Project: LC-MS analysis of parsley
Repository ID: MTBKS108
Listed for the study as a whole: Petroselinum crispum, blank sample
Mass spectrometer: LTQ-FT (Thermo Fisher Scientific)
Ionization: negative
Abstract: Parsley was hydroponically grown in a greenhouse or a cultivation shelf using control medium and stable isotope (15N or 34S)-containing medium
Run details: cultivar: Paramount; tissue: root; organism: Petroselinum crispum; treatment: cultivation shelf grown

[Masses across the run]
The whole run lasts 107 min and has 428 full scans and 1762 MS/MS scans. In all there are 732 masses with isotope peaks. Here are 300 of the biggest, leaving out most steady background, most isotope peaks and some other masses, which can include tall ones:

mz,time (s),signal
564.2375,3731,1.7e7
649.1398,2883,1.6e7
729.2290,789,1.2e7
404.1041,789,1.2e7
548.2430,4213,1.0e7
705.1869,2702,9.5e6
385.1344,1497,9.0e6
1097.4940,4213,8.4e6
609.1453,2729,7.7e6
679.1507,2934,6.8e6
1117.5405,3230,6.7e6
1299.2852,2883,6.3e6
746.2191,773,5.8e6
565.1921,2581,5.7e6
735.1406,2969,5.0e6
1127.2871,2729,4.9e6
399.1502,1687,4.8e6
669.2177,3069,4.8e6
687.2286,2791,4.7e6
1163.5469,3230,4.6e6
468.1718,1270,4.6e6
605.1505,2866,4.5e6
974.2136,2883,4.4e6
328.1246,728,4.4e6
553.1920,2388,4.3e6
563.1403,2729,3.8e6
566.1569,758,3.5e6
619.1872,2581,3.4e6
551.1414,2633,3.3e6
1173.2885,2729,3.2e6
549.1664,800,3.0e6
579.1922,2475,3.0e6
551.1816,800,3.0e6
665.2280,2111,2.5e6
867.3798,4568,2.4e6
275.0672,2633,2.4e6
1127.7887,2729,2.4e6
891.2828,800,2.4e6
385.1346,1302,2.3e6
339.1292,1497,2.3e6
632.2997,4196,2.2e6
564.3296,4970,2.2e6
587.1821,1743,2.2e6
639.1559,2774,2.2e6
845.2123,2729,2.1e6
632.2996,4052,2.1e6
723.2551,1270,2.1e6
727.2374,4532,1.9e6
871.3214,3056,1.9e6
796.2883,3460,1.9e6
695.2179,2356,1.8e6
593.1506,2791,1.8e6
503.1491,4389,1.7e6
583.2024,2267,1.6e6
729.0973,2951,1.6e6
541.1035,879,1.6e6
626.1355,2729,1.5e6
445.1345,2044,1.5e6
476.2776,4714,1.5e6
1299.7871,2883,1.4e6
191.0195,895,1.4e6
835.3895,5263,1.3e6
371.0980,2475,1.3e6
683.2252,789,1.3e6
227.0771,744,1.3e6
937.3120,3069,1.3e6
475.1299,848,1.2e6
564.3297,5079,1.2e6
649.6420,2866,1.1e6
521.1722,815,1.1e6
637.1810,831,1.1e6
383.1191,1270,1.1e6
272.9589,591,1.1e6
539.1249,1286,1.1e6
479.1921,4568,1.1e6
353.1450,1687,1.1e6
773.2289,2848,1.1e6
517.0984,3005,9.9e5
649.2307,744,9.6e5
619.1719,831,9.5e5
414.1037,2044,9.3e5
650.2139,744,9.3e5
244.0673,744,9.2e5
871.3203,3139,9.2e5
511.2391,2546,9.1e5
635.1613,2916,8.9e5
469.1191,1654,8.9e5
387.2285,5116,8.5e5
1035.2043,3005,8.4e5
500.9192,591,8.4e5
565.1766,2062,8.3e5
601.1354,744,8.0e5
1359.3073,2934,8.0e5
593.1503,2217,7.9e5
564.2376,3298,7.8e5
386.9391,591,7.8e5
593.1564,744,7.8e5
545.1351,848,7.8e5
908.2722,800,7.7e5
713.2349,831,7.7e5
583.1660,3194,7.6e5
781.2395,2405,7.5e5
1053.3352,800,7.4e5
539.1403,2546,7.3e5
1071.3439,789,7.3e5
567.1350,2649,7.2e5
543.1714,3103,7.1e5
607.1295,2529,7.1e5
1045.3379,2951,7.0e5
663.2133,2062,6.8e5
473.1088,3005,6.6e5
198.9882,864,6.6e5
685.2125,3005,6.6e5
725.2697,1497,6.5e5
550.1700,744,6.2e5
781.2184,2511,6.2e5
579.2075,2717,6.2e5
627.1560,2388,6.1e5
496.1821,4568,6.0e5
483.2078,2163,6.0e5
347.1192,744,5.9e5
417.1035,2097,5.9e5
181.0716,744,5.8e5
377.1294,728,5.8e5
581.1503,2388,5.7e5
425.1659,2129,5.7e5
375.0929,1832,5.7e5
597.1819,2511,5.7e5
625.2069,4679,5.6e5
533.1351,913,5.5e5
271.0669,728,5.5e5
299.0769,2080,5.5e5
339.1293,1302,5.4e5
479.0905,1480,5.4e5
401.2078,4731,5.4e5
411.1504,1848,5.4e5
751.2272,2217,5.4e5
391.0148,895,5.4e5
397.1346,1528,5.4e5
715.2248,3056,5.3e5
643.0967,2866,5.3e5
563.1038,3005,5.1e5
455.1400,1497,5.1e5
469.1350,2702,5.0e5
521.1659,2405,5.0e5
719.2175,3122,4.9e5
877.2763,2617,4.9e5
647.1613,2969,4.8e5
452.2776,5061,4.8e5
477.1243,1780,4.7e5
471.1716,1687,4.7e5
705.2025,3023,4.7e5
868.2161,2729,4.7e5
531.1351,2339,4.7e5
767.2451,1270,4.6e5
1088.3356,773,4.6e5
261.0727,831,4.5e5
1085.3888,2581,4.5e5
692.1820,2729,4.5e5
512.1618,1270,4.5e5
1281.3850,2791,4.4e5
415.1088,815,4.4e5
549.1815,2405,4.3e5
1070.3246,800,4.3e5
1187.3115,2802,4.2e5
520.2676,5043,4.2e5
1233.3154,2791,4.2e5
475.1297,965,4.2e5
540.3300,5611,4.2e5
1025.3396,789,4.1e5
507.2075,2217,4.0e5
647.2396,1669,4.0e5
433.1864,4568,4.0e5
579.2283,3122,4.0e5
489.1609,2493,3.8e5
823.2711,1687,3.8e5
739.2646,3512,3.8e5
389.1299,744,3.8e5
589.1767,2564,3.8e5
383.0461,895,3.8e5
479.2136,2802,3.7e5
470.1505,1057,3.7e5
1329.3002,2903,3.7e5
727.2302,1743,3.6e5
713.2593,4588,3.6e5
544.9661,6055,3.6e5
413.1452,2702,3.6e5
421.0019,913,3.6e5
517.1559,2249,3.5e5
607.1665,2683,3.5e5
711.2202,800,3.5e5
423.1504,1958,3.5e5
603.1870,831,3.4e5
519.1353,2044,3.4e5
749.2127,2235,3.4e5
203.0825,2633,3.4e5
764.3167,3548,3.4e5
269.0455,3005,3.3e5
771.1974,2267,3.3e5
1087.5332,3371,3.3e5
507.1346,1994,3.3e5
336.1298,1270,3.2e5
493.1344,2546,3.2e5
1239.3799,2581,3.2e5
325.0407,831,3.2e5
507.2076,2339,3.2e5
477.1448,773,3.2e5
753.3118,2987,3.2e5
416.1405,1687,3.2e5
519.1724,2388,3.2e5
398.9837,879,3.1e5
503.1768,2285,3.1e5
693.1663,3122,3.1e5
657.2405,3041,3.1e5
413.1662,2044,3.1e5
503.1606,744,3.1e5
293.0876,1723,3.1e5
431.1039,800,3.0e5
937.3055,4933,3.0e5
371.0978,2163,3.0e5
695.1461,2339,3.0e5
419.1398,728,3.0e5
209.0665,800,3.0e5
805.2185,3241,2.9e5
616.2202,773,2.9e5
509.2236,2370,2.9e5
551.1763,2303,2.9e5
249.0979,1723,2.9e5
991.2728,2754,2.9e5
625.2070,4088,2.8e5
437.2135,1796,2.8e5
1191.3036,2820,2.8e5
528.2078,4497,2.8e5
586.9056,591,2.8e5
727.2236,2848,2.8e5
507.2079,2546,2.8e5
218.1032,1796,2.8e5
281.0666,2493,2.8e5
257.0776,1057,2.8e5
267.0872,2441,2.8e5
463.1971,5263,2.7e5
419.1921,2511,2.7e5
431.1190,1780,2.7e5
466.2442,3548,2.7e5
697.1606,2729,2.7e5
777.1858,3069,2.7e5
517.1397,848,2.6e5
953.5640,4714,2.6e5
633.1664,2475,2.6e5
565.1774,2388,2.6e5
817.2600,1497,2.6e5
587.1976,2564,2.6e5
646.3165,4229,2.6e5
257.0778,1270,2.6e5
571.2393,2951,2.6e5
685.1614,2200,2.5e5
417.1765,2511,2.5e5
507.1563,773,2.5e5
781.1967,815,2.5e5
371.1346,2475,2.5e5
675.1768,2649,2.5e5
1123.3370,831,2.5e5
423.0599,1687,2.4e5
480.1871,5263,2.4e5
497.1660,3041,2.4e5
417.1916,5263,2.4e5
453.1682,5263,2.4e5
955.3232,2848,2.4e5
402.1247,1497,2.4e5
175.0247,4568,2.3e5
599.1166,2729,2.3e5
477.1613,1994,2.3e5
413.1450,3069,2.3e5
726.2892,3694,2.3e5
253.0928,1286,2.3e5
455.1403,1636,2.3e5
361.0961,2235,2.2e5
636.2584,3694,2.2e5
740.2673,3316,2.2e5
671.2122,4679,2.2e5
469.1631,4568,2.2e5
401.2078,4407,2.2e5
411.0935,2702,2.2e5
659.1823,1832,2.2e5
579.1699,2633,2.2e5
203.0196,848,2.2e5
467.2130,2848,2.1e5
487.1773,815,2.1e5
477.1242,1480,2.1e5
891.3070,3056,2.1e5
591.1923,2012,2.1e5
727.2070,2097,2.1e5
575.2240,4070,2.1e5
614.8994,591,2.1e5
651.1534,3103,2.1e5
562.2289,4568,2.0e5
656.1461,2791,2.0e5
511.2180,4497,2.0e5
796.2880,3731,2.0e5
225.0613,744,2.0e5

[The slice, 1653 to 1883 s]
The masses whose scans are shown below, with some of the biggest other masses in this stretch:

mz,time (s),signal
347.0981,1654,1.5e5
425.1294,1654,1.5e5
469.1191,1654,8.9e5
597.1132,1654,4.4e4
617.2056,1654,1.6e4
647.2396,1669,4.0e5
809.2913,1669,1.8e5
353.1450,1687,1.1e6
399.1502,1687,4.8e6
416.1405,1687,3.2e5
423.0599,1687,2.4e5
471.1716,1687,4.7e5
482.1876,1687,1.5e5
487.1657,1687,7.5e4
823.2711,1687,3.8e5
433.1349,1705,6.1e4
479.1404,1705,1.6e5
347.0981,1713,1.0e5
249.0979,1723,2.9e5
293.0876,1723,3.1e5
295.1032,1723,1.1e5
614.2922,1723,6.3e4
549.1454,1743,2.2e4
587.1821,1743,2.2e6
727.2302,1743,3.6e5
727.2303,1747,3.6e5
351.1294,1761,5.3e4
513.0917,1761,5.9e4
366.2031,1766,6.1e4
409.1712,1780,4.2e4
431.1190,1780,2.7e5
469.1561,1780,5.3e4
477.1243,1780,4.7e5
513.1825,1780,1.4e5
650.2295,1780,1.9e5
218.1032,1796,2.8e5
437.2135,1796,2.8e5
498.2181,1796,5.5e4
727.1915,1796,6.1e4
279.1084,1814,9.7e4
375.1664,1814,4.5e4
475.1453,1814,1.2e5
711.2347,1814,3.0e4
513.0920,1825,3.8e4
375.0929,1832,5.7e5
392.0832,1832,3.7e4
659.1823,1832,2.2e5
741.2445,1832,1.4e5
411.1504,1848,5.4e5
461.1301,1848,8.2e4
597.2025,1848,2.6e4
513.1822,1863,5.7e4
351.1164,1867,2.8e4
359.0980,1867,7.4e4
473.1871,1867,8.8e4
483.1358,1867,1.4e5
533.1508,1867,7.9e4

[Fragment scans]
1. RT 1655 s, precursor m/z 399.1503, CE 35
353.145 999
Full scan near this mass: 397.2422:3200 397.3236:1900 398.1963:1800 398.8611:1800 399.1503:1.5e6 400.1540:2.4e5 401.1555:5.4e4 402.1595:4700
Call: Best ion formula, uncertain: C15H27O12-. Estimated probability 0.79.
Assigned peaks:
- 353.145: C14H25O10- (loss of CH2O2)

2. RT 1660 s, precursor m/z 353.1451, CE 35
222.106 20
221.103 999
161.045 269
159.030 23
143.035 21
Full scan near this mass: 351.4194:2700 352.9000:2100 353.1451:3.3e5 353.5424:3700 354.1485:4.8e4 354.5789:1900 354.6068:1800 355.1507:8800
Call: Comes out with scan 1, and together they fit one molecule, C14H26O10, as [M+HCOO]- there and [M-H]- here. The ion is then C14H25O10-.
Assigned peaks:
- 161.045: C6H9O5-
- 221.103: C9H17O6-

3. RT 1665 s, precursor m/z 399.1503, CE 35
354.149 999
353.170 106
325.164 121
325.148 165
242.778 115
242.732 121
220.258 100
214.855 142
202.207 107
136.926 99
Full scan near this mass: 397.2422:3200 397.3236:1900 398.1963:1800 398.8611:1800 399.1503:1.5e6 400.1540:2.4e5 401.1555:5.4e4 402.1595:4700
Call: Best ion formula, uncertain: C15H27O12-. A better scan would help confirm this. Some main peaks are unassigned, so the spectrum may be mixed.

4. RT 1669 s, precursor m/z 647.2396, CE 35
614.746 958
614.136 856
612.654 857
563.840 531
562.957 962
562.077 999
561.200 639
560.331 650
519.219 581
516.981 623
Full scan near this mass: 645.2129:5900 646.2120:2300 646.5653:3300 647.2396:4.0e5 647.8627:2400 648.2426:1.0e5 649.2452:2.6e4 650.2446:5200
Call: Best ion formula, uncertain: C25H43O19-. Some main peaks are unassigned, so the spectrum may be mixed.

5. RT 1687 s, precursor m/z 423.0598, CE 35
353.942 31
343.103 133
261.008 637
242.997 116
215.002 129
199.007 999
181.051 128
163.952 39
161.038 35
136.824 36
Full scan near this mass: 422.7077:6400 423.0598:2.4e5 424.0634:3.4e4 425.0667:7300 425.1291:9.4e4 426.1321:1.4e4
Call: C15H19O12S-; most likely C15H20O12S as [M-H]-. No structure assigned. Estimated probability 0.94.
Assigned peaks:
- 181.051: C9H9O4-
- 199.007: C8H7O4S-
- 215.002: C8H7O5S-
- 242.997: C9H7O6S-
- 261.008: C9H9O7S-
- 343.103: C15H19O9- (loss of SO3)
Candidates for C15H20O12S [M-H]-, with the chance of each:
- O=C(O)C(Cc1ccc(OS(=O)(=O)O)cc1)OC1OC(CO)C(O)C(O)C1O (in silico), p=0.07
- O=C(OC1OC(CO)C(O)C(O)C1O)C(O)Cc1ccc(OS(=O)(=O)O)cc1 (in silico), p=0.05
- other, p=0.88

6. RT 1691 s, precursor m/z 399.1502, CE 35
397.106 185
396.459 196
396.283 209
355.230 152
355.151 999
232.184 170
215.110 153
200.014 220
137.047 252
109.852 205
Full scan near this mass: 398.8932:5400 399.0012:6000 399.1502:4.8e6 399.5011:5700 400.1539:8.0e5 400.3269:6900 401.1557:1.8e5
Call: Best ion formula, uncertain: C15H27O12-. This ion alone may not settle the call. Some main peaks are unassigned, so the spectrum may be mixed.

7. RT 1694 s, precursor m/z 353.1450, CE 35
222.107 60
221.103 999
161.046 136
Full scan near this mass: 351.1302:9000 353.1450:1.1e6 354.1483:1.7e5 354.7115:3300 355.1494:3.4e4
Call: This mass peaks at the same time as that of scan 1, and the two masses fit one molecule, C14H26O10, as [M+HCOO]- there and [M-H]- here. So this ion is probably C14H25O10-.
Assigned peaks:
- 161.046: C6H9O5-
- 221.103: C9H17O6-

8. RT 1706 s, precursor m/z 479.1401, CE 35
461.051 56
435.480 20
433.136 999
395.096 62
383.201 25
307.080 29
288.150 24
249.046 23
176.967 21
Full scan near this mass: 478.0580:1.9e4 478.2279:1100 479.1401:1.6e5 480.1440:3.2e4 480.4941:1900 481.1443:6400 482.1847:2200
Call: Best ion formula, uncertain: C19H27O14-. Estimated probability 0.63.
Assigned peaks:
- 433.136: C18H25O12- (loss of CH2O2)

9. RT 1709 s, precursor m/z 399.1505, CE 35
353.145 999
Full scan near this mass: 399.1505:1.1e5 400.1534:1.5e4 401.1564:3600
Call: The ion is C15H27O12-. Estimated probability 0.97.
Assigned peaks:
- 353.145: C14H25O10- (loss of CH2O2)

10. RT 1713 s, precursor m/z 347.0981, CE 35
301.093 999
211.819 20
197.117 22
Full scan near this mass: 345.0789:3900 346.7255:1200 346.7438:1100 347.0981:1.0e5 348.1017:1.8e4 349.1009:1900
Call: Best ion formula, uncertain: C14H19O10-. Estimated probability 0.63.
Assigned peaks:
- 301.093: C13H17O8- (loss of CH2O2)

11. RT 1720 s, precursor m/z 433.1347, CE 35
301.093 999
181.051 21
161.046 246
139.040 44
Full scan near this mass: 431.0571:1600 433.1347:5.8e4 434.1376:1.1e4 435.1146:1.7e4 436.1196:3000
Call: This mass peaks at the same time as that of scan 8, whose fragments include this mass, so it may be a piece broken off in the ion source. Without that clue: The ion is C18H25O12-. Estimated probability 0.95.
Assigned peaks:
- 139.040: C7H7O3-
- 161.046: C6H9O5-
- 301.093: C13H17O8-

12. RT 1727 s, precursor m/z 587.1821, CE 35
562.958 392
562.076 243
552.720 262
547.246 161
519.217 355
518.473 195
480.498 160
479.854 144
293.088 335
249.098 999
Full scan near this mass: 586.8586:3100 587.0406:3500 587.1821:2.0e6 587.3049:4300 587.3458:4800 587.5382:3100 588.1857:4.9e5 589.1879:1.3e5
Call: Best ion formula, uncertain: C22H35O18-. Some main peaks are unassigned, so the spectrum may be mixed.

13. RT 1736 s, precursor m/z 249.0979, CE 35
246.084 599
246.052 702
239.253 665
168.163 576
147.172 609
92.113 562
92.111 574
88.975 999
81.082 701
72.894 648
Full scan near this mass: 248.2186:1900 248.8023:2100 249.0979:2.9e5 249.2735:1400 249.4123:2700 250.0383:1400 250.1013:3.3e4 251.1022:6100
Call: Best ion formula, uncertain: C10H17O7-. Some main peaks are unassigned, so the spectrum may be mixed.

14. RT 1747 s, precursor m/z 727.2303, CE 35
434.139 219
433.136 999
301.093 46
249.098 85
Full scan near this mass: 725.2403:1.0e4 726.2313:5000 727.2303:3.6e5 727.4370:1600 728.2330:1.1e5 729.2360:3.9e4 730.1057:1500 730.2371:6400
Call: Candidate ion formulas, none certain: C40H40O11P- 0.34. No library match.

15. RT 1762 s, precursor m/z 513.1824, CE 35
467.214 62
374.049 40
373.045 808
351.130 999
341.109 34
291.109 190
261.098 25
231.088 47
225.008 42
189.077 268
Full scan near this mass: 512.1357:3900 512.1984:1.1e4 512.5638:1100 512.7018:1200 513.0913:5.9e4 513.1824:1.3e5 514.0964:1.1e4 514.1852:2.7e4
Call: C20H33O15-; most likely C20H34O15 as [M-H]-. No structure assigned. Estimated probability 0.88.
Assigned peaks:
- 189.077: C8H13O5-
- 231.088: C10H15O6-
- 291.109: C12H19O8-
- 351.130: C14H23O10-

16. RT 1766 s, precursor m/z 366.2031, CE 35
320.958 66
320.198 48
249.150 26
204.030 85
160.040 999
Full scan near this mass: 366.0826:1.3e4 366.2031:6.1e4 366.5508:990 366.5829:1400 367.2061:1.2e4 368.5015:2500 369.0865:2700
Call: Best ion formula, uncertain: C18H28N3O5-. Estimated probability 0.55.
Assigned peaks:
- 160.040: C9H6NO2-
- 320.198: C17H26N3O3- (loss of CH2O2)

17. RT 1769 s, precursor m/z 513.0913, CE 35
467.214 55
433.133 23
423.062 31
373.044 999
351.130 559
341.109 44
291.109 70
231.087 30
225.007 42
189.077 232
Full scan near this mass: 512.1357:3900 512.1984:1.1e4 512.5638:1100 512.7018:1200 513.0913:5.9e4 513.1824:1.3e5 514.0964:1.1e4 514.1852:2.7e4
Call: Candidate ion formulas, none certain: C18H25O15S- 0.32. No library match. The spectrum may be mixed.

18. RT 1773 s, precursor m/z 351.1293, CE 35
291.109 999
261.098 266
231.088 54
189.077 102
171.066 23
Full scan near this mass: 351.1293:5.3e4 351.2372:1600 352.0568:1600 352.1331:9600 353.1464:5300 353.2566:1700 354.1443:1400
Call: The ion is C14H23O10-. Estimated probability 0.98.
Assigned peaks:
- 189.077: C8H13O5-
- 231.088: C10H15O6-
- 261.098: C11H17O7- (loss of C3H6O3)
- 291.109: C12H19O8- (loss of C2H4O2)

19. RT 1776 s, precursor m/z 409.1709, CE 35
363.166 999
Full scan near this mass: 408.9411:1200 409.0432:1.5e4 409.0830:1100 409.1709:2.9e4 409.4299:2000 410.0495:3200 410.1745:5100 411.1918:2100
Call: Best ion formula, uncertain: C17H29O11-. Estimated probability 0.66.
Assigned peaks:
- 363.166: C16H27O9- (loss of CH2O2)

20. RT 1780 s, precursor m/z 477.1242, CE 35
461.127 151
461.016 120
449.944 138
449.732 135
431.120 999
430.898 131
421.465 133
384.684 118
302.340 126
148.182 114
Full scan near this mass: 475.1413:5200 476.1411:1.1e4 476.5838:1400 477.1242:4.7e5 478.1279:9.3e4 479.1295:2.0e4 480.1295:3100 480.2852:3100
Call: Best ion formula, uncertain: C19H25O14-. Some main peaks are unassigned, so the spectrum may be mixed.

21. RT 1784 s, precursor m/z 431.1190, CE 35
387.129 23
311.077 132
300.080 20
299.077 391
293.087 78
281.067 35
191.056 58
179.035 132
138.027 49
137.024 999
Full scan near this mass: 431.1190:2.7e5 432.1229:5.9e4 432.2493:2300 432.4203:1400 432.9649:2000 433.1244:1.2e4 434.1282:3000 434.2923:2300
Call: The ion is C18H23O12-. Estimated probability 1.00.
Assigned peaks:
- 137.024: C7H5O3-
- 179.035: C9H7O4-
- 191.056: C7H11O6-
- 293.087: C11H17O9-
- 299.077: C13H15O8-
- 311.077: C14H15O8-

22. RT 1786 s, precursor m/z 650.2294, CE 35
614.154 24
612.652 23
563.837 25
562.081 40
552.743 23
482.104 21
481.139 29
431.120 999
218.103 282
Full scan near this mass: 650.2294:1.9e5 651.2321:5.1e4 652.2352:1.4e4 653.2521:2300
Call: Candidate ion formulas, none certain: C27H40NO17- 0.75. If right, neutral C27H41NO17, [M-H]-. Under C27H40NO17-: peaks explained: 431.120 C18H23O12-, 218.103 C9H16NO5-. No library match.

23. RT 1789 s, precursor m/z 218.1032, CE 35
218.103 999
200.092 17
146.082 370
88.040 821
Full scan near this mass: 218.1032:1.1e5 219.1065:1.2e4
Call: The ion is C9H16NO5-. Estimated probability 1.00.
Assigned peaks:
- 88.040: C3H6NO2-
- 146.082: C6H12NO3- (loss of C3H4O2)
- 218.103: C9H16NO5- (precursor)

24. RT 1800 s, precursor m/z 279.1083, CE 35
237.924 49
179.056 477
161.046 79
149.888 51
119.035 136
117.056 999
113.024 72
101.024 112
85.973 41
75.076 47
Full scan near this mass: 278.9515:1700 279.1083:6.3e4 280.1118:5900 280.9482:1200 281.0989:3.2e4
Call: C11H19O8-; most likely C11H20O8 as [M-H]-. No structure assigned. Estimated probability 0.93.
Assigned peaks:
- 101.024: C4H5O3-
- 113.024: C5H5O3-
- 117.056: C5H9O3-
- 119.035: C4H7O4-
- 161.046: C6H9O5-
- 179.056: C6H11O6-

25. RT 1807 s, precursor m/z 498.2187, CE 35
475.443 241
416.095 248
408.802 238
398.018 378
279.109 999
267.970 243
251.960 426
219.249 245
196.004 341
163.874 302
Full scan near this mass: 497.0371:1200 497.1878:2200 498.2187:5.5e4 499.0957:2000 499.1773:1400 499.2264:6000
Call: Best ion formula, uncertain: C20H36NO13-. Some main peaks are unassigned, so the spectrum may be mixed.

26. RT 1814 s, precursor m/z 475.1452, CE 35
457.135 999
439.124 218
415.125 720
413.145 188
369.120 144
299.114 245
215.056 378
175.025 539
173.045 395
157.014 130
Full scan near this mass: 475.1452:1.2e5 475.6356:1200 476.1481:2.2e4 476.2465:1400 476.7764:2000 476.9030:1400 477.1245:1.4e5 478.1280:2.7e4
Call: The ion is C20H27O13-. Estimated probability 0.94.
Assigned peaks:
- 157.014: C6H5O5-
- 173.045: C7H9O5-
- 175.025: C6H7O6-
- 215.056: C9H11O6-
- 299.114: C14H19O7-
- 369.120: C17H21O9-
- 413.145: C19H25O10- (loss of CH2O3)
- 415.125: C18H23O11- (loss of C2H4O2)
- 439.124: C20H23O11- (loss of 2 H2O)
- 457.135: C20H25O12- (loss of H2O)

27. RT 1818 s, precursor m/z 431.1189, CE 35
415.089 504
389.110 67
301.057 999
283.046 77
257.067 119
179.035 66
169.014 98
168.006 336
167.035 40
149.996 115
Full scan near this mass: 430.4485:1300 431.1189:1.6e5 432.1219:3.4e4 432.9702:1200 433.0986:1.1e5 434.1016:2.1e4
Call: C18H23O12-; most likely C18H24O12 as [M-H]-. No structure assigned. Estimated probability 0.74.
Assigned peaks:
- 167.035: C8H7O4-
- 168.006: C7H4O5-•
- 169.014: C7H5O5-
- 179.035: C9H7O4-
- 257.067: C11H13O7-
- 283.046: C12H11O8-
- 301.057: C12H13O9-
- 389.110: C16H21O11- (loss of C2H2O)
- 415.089: C17H19O12- (loss of CH4)

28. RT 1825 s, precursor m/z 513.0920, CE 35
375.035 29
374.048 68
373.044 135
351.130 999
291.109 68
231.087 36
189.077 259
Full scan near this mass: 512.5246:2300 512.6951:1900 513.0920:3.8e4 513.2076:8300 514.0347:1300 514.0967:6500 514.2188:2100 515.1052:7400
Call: Candidate ion formulas, none certain: C18H25O15S- 0.16. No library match.

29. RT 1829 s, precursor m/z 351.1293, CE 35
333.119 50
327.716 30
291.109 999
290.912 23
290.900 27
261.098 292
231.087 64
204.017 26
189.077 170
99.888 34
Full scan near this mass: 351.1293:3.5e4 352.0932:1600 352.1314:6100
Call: The ion is C14H23O10-. Estimated probability 0.98.
Assigned peaks:
- 189.077: C8H13O5-
- 231.087: C10H15O6-
- 261.098: C11H17O7- (loss of C3H6O3)
- 291.109: C12H19O8- (loss of C2H4O2)
- 333.119: C14H21O9- (loss of H2O)

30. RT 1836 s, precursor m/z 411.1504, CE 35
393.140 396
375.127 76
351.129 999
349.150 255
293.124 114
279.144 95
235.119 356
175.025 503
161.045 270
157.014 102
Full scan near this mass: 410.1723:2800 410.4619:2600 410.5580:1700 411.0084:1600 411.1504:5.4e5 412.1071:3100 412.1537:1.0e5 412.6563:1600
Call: The ion is C16H27O12-. Estimated probability 0.99.
Assigned peaks:
- 157.014: C6H5O5-
- 161.045: C6H9O5-
- 175.025: C6H7O6-
- 235.119: C10H19O6-
- 279.144: C12H23O7-
- 293.124: C12H21O8-
- 349.150: C15H25O9- (loss of CH2O3)
- 351.129: C14H23O10- (loss of C2H4O2)
- 393.140: C16H25O11- (loss of H2O)

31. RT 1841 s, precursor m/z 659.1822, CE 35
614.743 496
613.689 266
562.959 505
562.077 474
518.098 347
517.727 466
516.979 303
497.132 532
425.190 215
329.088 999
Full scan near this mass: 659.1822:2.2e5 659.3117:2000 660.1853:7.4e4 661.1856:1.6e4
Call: Best ion formula, uncertain: C28H35O18-. Some main peaks are unassigned, so the spectrum may be mixed.

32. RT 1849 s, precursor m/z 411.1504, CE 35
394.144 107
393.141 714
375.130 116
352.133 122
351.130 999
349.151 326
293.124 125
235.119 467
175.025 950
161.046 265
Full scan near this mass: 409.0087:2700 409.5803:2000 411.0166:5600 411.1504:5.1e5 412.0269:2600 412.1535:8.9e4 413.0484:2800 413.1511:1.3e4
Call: The ion is C16H27O12-. Estimated probability 0.99.
Assigned peaks:
- 161.046: C6H9O5-
- 175.025: C6H7O6-
- 235.119: C10H19O6-
- 293.124: C12H21O8-
- 349.151: C15H25O9- (loss of CH2O3)
- 351.130: C14H23O10- (loss of C2H4O2)
- 375.130: C16H23O10- (loss of 2 H2O)
- 393.141: C16H25O11- (loss of H2O)

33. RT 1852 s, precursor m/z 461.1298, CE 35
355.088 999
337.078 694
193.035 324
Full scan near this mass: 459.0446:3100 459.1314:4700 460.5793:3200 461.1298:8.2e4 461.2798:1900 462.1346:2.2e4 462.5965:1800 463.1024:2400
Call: Best ion formula, uncertain: C19H25O13-. Estimated probability 0.66.
Assigned peaks:
- 193.035: C6H9O7-
- 337.078: C12H17O11-
- 355.088: C12H19O12-

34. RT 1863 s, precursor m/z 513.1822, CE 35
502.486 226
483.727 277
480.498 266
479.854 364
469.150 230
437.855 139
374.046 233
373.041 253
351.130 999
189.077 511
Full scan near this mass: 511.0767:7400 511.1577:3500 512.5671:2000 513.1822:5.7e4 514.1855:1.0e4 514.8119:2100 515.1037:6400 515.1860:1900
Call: Best ion formula, uncertain: C20H33O15-. Some main peaks are unassigned, so the spectrum may be mixed.

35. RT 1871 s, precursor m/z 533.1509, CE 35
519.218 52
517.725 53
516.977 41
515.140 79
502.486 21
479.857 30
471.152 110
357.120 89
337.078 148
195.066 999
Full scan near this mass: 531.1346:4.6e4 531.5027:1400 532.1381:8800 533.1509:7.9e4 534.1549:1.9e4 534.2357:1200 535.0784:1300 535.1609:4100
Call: The ion is C22H29O15-. Estimated probability 0.96.
Assigned peaks:
- 195.066: C10H11O4-
- 337.078: C12H17O11-
- 357.120: C16H21O9-
- 471.152: C21H27O12- (loss of CH2O3)
- 515.140: C22H27O14- (loss of H2O)

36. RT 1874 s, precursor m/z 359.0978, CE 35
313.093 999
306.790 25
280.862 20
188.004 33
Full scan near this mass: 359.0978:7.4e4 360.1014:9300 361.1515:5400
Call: Best ion formula, uncertain: C15H19O10-. Estimated probability 0.68.
Assigned peaks:
- 313.093: C14H17O8- (loss of CH2O2)

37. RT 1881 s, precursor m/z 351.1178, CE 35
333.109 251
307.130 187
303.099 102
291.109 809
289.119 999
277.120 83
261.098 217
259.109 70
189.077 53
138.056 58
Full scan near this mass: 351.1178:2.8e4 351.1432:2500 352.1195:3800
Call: Candidate ion formulas, none certain: C17H20FN2O3S- 0.29. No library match.

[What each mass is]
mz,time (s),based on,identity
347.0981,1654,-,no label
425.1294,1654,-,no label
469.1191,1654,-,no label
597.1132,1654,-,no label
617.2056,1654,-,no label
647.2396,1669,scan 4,tentatively C25H43O19- (the spectrum may be mixed)
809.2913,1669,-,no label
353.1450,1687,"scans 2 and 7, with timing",probably [M-H]- of the molecule that gives 399.1502 (tentatively C14H26O10)
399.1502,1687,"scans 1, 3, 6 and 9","tentatively C15H27O12-, which with 353.1450 and 416.1405 fits [M+HCOO]- of C14H26O10"
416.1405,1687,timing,probably [M+NO3]- of the molecule that gives 399.1502 (tentatively C14H26O10)
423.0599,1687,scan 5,probably C15H20O12S [M-H]-
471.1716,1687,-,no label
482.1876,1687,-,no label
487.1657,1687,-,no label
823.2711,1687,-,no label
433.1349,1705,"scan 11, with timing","C18H25O12-, probably an in-source fragment of the molecule that gives 479.1404 (tentatively C19H27O14-)"
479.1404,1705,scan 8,tentatively C19H27O14-
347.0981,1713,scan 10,tentatively C14H19O10-
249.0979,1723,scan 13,tentatively C10H17O7- (the spectrum may be mixed)
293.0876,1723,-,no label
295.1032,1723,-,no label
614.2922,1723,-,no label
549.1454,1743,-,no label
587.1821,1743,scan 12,tentatively C22H35O18- (the spectrum may be mixed)
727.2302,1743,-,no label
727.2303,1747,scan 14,no label
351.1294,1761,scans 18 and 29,C14H23O10-
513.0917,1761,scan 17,no label
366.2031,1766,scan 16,tentatively C18H28N3O5-
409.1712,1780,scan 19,tentatively C17H29O11-
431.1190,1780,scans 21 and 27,probably C18H24O12 [M-H]-
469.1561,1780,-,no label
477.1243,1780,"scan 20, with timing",probably [M+HCOO]- of the molecule that gives 431.1190 (C18H24O12)
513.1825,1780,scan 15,probably C20H34O15 [M-H]-
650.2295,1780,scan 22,no label
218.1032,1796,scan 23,C9H16NO5-
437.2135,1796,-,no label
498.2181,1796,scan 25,tentatively C20H36NO13- (the spectrum may be mixed)
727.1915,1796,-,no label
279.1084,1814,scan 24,probably C11H20O8 [M-H]-
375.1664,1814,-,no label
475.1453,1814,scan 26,C20H27O13-
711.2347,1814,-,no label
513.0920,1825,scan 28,no label
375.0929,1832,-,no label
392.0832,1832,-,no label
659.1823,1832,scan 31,tentatively C28H35O18- (the spectrum may be mixed)
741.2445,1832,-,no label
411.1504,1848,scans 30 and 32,C16H27O12-
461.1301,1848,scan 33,tentatively C19H25O13-
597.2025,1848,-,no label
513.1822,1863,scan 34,tentatively C20H33O15- (the spectrum may be mixed)
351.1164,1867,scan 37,no label
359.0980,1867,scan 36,tentatively C15H19O10-
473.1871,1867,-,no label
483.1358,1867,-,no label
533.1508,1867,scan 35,C22H29O15-

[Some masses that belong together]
- At 1687 s, 3 masses probably come from one molecule, C14H26O10: 399.1502 [M+HCOO]-, 353.1450 [M-H]- and 416.1405 [M+NO3]-.
- At 1780 s, 2 masses probably come from one molecule, C18H24O12: 431.1190 [M-H]- and 477.1243 [M+HCOO]-.